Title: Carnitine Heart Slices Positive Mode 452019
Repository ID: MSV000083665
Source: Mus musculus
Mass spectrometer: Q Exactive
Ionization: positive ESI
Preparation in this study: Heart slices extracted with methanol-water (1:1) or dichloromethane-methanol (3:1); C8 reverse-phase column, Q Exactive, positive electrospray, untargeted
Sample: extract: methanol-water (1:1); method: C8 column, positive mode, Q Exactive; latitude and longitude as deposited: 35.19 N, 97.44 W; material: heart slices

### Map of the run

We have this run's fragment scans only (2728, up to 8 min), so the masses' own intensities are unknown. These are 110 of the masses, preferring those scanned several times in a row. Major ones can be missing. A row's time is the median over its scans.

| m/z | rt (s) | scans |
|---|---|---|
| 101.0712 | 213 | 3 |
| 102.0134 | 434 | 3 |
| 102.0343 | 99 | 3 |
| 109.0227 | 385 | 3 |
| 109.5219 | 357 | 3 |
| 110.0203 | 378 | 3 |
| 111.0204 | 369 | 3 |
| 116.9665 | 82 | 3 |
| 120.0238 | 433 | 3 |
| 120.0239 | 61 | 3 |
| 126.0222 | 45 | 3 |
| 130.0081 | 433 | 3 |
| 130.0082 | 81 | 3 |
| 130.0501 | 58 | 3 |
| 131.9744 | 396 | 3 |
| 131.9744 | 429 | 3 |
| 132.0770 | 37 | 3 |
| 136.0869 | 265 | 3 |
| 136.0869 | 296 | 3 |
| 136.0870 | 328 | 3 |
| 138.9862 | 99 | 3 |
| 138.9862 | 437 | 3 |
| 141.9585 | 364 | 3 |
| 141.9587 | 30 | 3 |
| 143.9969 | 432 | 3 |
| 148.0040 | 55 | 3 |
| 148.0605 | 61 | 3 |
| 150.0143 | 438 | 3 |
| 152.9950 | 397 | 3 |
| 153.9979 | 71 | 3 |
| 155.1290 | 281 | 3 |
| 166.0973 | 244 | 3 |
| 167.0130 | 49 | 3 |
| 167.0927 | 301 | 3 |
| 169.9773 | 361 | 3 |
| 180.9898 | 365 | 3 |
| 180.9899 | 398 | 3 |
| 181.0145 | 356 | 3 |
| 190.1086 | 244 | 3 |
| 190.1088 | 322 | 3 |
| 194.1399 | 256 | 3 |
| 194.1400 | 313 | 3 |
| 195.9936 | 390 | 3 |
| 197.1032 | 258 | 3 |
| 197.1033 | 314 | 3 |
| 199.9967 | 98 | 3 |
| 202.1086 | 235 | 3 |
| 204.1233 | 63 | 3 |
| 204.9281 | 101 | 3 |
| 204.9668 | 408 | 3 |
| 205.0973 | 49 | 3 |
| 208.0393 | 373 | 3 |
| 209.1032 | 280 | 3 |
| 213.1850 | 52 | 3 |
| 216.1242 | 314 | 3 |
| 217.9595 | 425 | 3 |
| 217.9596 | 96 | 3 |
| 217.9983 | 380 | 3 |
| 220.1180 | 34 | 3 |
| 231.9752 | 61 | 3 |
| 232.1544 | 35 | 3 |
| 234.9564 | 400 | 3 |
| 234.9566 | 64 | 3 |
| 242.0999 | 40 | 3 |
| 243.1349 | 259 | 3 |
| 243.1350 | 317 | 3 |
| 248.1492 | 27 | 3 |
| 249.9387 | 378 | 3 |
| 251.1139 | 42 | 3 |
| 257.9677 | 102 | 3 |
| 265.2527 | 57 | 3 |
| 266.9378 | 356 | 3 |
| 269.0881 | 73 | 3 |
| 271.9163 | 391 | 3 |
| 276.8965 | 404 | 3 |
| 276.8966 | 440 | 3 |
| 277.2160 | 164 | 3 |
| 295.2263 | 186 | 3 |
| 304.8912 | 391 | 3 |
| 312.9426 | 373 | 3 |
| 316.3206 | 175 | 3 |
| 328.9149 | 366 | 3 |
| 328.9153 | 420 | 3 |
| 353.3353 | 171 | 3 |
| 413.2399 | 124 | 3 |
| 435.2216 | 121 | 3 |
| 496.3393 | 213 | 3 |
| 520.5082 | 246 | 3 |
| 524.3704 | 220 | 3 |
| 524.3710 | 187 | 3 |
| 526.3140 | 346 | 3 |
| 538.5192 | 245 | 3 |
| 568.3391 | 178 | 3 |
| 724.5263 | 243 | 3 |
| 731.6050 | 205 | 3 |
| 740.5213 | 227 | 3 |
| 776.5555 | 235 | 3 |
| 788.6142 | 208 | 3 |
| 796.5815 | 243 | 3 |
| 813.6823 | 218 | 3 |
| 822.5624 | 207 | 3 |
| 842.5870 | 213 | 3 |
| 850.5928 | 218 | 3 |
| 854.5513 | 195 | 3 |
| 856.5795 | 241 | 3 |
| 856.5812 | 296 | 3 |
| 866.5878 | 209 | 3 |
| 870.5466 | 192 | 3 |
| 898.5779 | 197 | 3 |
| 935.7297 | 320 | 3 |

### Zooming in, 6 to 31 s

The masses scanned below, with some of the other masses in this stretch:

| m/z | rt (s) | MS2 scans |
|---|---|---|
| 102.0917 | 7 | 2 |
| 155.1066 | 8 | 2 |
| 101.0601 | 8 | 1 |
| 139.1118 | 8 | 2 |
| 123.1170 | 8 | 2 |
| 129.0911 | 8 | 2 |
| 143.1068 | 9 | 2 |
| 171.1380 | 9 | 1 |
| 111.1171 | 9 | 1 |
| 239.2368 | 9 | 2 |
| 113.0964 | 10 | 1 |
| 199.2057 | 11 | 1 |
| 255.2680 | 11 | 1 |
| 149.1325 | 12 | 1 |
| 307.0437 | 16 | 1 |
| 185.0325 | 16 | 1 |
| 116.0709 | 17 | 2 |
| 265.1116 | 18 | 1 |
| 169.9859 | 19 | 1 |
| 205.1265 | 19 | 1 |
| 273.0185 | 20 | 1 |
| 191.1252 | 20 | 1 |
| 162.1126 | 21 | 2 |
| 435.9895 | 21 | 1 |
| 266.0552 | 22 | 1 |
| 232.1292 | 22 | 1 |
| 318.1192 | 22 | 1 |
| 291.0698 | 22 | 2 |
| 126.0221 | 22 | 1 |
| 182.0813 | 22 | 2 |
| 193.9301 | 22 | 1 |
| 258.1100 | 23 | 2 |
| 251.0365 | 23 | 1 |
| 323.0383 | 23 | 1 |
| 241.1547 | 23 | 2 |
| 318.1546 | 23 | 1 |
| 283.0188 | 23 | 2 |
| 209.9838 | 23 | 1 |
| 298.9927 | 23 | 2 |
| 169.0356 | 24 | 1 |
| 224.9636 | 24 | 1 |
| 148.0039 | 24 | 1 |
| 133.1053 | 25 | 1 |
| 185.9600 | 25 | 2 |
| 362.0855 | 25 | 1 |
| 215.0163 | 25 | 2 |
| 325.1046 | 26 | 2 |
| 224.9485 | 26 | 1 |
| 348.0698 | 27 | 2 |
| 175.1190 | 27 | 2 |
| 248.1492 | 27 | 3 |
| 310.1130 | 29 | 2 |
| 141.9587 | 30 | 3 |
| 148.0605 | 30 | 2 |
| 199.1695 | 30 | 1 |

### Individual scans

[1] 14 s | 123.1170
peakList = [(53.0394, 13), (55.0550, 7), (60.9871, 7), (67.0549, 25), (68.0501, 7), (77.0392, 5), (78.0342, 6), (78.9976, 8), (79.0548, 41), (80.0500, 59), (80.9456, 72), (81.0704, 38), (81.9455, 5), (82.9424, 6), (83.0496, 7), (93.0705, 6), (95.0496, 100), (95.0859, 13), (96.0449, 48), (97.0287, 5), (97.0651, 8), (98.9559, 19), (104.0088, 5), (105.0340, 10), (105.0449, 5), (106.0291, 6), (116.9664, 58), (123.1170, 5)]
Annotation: Ion formula C9H15+; adduct and structure open. A better scan would help confirm this.

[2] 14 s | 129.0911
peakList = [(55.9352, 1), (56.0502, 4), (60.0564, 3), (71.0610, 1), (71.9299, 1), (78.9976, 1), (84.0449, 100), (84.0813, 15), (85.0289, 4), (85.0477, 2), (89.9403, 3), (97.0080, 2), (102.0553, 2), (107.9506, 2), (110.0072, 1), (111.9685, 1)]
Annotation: Fragments with one fitting formula: 84.0813 C5H10N+, 84.0449 C4H6NO+. Commonly read as 84.0449 (glutamate or glutamine fragment), though other structures fit. No confident formula. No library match.

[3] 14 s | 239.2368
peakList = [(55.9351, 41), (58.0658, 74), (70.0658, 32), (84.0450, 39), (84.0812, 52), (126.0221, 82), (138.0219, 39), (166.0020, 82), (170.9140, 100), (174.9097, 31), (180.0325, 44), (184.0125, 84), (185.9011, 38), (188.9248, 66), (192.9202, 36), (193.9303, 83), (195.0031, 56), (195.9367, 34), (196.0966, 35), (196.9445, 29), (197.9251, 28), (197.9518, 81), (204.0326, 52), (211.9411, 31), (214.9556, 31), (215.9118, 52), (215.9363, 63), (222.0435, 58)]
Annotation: No confident formula. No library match.

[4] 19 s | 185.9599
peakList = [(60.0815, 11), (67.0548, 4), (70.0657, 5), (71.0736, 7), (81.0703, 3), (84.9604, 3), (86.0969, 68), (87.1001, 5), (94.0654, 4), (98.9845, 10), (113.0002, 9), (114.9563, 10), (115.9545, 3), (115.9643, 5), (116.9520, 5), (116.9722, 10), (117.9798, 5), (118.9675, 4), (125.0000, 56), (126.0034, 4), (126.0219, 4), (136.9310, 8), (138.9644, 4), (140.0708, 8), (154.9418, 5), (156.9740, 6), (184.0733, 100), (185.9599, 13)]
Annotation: Reads as inorganic or metal-containing ion. A better scan would help confirm this. Confidence 0.78.

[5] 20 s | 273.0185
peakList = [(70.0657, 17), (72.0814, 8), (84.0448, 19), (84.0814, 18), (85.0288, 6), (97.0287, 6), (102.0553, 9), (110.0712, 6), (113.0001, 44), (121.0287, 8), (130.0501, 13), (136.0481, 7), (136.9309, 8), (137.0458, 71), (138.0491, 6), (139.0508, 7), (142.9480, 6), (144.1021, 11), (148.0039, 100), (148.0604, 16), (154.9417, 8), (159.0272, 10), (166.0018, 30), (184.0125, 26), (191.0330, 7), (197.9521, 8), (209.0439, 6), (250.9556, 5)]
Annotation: Likely Taurine, NCCS(=O)(=O)O (C2H7NO3S, [2M+Na]+). Confidence 0.84. Class: Organic sulfonic acids and derivatives. Another ion of the same compound would help confirm this.
Fragment ions: 148.0039 C2H7NNaO3S+; 142.9480 CH3O4S2+; 137.0458 C4H9O5+; 102.0553 C4H8NO2+; 85.0288 C4H5O2+; 84.0448 C4H6NO+; 72.0814 C4H10N+; 70.0657 C4H8N+

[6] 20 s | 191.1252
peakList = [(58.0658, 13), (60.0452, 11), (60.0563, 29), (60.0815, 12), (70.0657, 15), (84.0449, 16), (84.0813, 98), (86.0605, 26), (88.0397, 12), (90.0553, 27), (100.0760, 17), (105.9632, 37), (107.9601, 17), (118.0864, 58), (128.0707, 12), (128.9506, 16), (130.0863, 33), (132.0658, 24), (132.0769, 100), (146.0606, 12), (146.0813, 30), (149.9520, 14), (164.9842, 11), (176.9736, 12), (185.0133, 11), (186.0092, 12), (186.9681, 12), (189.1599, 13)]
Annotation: Fragments with one fitting formula: 146.0813 C6H12NO3+, 132.0658 C5H10NO3+, 118.0864 C5H12NO2+. No confident formula. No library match.

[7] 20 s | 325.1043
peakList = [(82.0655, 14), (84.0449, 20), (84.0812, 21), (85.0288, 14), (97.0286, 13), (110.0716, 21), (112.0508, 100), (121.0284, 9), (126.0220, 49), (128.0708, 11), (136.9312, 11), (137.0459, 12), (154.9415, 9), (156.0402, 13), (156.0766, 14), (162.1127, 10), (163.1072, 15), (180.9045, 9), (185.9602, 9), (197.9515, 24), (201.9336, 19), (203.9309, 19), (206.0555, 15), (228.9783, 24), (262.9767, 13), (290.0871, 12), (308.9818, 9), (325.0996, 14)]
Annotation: Fragments with one fitting formula: 156.0766 C6H10N3O2+, 128.0708 C6H10NO2+, 112.0508 C4H6N3O+, 110.0716 C5H8N3+, 97.0286 C5H5O2+, 85.0288 C4H5O2+, 84.0812 C5H10N+, 84.0449 C4H6NO+, 82.0655 C5H8N+. Commonly read as 110.0716 (histidine immonium), 84.0812 (lysine or pipecolate immonium), 84.0449 (glutamate or glutamine fragment), though other structures fit. Ranked ion formulas (unconfirmed): C15H13N6O3+ 0.09. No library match.

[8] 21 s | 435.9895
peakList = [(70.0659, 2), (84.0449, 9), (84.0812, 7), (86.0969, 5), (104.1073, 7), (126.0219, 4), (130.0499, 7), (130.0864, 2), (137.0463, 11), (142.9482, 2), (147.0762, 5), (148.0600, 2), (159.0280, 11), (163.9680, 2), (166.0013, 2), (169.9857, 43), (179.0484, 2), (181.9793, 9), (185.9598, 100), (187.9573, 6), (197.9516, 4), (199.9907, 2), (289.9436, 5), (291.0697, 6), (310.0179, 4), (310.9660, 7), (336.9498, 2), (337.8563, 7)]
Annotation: Reads as inorganic or metal-containing ion. A better scan would help confirm this. Confidence 0.78.

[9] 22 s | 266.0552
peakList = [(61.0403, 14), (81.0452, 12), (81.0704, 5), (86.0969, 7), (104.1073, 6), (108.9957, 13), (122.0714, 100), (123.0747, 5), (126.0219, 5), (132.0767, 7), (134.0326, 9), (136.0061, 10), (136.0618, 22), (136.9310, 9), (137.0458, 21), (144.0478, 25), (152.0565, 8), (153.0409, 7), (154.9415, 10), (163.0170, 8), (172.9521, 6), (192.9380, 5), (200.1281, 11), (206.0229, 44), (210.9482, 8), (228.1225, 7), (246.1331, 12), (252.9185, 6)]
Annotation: Fragments with one fitting formula: 122.0714 C6H8N3+, 86.0969 C5H12N+, 81.0452 C4H5N2+. Ranked ion formulas (unconfirmed): C6H12N5O5S+ 0.27. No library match.

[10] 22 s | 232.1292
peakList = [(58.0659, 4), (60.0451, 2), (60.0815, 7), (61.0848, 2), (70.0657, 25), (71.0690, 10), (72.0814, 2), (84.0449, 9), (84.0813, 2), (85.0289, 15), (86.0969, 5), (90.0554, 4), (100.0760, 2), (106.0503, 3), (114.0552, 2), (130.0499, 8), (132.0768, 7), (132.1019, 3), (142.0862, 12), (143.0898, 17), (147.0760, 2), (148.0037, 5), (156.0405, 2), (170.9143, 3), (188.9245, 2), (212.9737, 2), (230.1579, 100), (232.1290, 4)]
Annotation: Tentative composition C9H18N3O4+. This spectrum alone may not be enough to confirm it. Some main peaks are unassigned, so the spectrum may be mixed.

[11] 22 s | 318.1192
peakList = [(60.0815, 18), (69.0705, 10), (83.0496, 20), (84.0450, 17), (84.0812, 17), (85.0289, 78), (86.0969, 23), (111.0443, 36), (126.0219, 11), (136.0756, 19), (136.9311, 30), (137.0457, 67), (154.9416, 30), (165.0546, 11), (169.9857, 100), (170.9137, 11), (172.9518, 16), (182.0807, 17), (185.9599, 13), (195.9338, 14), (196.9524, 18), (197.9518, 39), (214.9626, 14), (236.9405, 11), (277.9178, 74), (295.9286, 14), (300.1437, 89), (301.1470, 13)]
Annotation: Fragments with one fitting formula: 111.0443 C6H7O2+, 86.0969 C5H12N+, 85.0289 C4H5O2+, 84.0812 C5H10N+, 84.0450 C4H6NO+, 83.0496 C5H7O+, 69.0705 C5H9+, 60.0815 C3H10N+. Commonly read as 86.0969 (leucine or isoleucine immonium), 85.0289 (the acylcarnitine marker), 84.0812 (lysine or pipecolate immonium), though other structures fit. No confident formula. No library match.

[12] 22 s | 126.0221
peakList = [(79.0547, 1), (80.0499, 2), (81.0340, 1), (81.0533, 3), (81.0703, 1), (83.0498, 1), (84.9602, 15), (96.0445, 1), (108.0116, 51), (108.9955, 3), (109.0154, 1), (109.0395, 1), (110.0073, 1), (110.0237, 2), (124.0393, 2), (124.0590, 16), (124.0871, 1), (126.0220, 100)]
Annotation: Comes out with scan 5, and the two masses fit one molecule, C2H7NO3S, as [2M+Na]+ there and [M+H]+ here. C2H7NO3S, seen as [M+H]+; assigned to Taurine, NCCS(=O)(=O)O. Confidence 0.91. Class: Organic sulfonic acids and derivatives.
Chance of each structure for C2H7NO3S [M+H]+: Taurine, NCCS(=O)(=O)O (0.91); none of these (0.09)
Fragment ions: 126.0220 C2H8NO3S+ precursor; 108.9955 C2H5O3S+ (loss of NH3); 108.0116 C2H6NO2S+ (loss of H2O)

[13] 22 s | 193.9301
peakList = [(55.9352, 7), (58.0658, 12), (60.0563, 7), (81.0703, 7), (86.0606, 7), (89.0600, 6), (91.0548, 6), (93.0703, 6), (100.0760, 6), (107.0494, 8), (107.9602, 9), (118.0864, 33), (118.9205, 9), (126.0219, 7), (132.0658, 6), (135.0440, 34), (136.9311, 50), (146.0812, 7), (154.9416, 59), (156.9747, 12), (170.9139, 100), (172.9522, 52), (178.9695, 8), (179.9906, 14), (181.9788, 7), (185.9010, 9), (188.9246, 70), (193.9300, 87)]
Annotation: Probably not a sample metabolite as such: iron adduct ion, FeC3H5NO3Cl+. Confidence 0.82.

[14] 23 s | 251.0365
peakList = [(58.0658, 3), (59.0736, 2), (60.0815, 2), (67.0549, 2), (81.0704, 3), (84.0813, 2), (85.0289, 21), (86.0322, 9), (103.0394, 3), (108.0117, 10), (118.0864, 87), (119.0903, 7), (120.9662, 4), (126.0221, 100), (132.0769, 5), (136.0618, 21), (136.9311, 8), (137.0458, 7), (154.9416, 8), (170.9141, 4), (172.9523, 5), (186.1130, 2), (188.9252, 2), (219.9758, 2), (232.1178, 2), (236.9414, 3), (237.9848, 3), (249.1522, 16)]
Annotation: Comes out with scan 5, and the two masses fit one molecule, C2H7NO3S, as [2M+Na]+ there and [2M+H]+ here. Likely Taurine, NCCS(=O)(=O)O (C2H7NO3S, [2M+H]+). Another ion of the same compound would help confirm this. Confidence 0.74.
Fragment ions: 137.0458 C4H9O5+; 136.0618 C4H10NO4+; 126.0221 C2H8NO3S+; 108.0117 C2H6NO2S+; 85.0289 C4H5O2+

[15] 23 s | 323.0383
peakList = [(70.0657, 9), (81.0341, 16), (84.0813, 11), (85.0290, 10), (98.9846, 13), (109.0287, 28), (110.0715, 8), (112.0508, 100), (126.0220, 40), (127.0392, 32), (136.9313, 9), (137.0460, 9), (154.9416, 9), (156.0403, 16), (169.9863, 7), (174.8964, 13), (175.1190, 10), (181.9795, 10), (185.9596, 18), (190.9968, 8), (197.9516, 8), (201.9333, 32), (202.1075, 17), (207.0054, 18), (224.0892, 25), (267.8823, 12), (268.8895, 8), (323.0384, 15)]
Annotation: Fragments with one fitting formula: 137.0460 C5H5N4O+, 127.0392 C6H7O3+, 112.0508 C4H6N3O+, 110.0715 C5H8N3+, 109.0287 C6H5O2+, 85.0290 C4H5O2+, 84.0813 C5H10N+, 81.0341 C5H5O+, 70.0657 C4H8N+. No confident formula. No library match.

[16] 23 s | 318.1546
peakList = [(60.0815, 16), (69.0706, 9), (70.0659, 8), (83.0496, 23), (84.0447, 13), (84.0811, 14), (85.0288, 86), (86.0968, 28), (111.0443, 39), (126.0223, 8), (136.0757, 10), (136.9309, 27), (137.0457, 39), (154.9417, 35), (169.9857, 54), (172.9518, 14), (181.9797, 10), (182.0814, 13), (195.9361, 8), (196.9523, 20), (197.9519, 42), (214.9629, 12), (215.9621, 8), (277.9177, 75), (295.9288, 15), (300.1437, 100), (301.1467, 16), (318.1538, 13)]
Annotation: Tentatively the lipid CAR 7:2;O3 (C14H23NO7, [M+H]+). Confidence 0.50.
Fragment ions: 318.1538 C14H24NO7+ precursor; 300.1437 C14H22NO6+ (loss of H2O); 182.0814 C9H12NO3+; 137.0457 C4H9O5+; 136.0757 C8H10NO+; 111.0443 C6H7O2+; 86.0968 C5H12N+; 85.0288 C4H5O2+; 84.0811 C5H10N+; 84.0447 C4H6NO+; 83.0496 C5H7O+; 70.0659 C4H8N+; 69.0706 C5H9+; 60.0815 C3H10N+

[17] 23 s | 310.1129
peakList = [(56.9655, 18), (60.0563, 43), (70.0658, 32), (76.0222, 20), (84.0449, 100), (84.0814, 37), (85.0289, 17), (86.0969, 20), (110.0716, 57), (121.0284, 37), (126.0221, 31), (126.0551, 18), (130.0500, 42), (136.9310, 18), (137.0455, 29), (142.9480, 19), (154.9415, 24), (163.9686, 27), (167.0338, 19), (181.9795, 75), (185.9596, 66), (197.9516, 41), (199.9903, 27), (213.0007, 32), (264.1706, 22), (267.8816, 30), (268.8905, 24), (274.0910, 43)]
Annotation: [M+H]+ of C11H19NO9; a weak lead is N-acetylneuraminate, CC(=O)NC1C(O)CC(O)(C(=O)O)OC1C(O)C(O)CO or something close to it.

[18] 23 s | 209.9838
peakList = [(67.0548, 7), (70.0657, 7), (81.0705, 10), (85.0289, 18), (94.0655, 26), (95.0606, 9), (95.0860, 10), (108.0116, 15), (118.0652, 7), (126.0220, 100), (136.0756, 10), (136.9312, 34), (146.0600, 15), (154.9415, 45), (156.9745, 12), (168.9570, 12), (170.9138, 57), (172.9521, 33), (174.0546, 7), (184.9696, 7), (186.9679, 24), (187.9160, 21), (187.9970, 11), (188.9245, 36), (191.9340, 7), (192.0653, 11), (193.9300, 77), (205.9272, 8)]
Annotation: No confident formula. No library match.

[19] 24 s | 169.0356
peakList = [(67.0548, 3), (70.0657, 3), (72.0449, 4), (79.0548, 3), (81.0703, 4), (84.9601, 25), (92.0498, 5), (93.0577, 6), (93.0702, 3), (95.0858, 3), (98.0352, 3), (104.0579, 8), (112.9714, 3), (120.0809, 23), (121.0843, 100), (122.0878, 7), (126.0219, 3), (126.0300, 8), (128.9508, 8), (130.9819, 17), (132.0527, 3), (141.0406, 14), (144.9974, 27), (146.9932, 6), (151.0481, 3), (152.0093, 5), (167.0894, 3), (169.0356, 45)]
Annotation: Tentative composition C5H5N4O3+. Some main peaks are unassigned, so the spectrum may be mixed.

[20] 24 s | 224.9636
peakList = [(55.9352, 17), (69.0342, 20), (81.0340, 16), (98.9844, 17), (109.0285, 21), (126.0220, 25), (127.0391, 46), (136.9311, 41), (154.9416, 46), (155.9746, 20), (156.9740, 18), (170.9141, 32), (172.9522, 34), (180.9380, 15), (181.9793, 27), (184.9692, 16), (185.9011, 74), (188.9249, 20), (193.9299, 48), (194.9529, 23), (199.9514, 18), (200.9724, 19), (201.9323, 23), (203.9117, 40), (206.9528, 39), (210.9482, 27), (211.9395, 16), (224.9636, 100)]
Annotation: Reads as inorganic or metal-containing ion. Confidence 0.80.

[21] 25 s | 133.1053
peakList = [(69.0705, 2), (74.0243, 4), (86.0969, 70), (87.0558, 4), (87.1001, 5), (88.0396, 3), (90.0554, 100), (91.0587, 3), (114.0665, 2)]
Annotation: Likely formula C6H13NO2 ([M+H]+, ion C6H14NO2+). What was isolated is the M+1 isotope of that ion. Confidence 0.92.

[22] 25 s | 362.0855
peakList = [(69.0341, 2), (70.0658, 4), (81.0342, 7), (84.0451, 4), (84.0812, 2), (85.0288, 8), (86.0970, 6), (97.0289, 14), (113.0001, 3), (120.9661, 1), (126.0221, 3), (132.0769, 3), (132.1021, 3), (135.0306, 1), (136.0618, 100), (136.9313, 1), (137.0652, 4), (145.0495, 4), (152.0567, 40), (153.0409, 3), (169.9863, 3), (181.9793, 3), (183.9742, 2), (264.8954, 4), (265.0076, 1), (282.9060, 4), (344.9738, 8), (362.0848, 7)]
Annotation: Likely formula C11H16N5O7P ([M+H]+, ion C11H17N5O7P+). Confidence 0.95.
Fragment ions: 362.0848 C11H17N5O7P+ precursor; 145.0495 C6H9O4+; 97.0289 C5H5O2+; 86.0970 C5H12N+; 85.0288 C4H5O2+; 81.0342 C5H5O+; 70.0658 C4H8N+

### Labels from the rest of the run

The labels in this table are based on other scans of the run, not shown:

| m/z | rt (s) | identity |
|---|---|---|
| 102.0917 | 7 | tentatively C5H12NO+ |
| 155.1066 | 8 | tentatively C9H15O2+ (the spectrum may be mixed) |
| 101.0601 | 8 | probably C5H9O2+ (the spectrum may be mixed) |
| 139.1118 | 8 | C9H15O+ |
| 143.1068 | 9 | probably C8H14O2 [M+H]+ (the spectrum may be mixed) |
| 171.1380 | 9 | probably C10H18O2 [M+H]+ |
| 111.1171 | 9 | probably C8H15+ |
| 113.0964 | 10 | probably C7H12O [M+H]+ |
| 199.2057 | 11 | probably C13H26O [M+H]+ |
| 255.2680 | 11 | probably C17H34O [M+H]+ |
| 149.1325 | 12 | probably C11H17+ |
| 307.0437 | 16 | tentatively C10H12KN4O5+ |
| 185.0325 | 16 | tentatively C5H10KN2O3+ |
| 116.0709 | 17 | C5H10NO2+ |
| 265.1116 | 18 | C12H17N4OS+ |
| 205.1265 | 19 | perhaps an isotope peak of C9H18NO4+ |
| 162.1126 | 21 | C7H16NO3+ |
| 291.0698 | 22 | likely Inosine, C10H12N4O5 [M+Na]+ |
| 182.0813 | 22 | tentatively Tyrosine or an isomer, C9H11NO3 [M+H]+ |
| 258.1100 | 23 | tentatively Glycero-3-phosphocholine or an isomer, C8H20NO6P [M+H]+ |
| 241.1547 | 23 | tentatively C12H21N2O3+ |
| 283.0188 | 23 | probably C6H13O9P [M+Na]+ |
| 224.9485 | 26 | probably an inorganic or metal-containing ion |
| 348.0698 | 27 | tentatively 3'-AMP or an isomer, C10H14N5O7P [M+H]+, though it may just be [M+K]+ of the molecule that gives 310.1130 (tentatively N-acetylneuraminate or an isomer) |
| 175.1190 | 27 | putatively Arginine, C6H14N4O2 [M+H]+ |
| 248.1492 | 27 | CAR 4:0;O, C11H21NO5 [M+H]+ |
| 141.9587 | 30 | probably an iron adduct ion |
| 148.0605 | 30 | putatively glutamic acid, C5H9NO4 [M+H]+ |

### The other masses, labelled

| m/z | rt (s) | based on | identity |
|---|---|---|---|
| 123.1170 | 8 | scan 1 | probably C9H15+ |
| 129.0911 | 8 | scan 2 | not assigned |
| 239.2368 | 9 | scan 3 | not assigned |
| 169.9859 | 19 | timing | probably [M+2Na-H]+ of the molecule that gives 126.0221 (Taurine) |
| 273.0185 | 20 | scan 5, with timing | probably [2M+Na]+ of the molecule that gives 126.0221 (Taurine) |
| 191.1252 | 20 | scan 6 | not assigned |
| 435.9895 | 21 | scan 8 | probably an inorganic or metal-containing ion |
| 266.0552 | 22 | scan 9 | not assigned |
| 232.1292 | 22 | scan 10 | tentatively C9H18N3O4+ (the spectrum may be mixed) |
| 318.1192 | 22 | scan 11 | not assigned |
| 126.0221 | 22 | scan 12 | Taurine, C2H7NO3S [M+H]+ |
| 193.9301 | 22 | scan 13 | probably an iron adduct ion |
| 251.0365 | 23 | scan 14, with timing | probably [2M+H]+ of the molecule that gives 126.0221 (Taurine) |
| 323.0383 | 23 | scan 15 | not assigned |
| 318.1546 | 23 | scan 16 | tentatively CAR 7:2;O3, C14H23NO7 [M+H]+ |
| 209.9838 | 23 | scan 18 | not assigned |
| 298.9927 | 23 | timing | probably [M+K]+ of the molecule that gives 283.0188 (C6H13O9P) |
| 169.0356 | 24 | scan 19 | tentatively C5H5N4O3+ (the spectrum may be mixed) |
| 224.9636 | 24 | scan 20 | probably an inorganic or metal-containing ion |
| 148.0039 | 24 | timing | probably [M+Na]+ of the molecule that gives 126.0221 (Taurine) |
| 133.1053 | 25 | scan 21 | perhaps an isotope peak of C6H14NO2+ |
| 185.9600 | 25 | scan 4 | probably an inorganic or metal-containing ion |
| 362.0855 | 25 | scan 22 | probably C11H16N5O7P [M+H]+ |
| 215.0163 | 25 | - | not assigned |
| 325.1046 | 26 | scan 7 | not assigned |
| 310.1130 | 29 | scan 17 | tentatively N-acetylneuraminate or an isomer, C11H19NO9 [M+H]+ |
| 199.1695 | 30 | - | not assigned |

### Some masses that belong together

- At 22 s, 5 masses probably come from one molecule, Taurine (C2H7NO3S): 126.0221 [M+H]+, 148.0039 [M+Na]+, 169.9859 [M+2Na-H]+, 251.0365 [2M+H]+ and 273.0185 [2M+Na]+.
- At 23 s, 2 masses probably come from one molecule, C6H13O9P: 283.0188 [M+Na]+ and 298.9927 [M+K]+.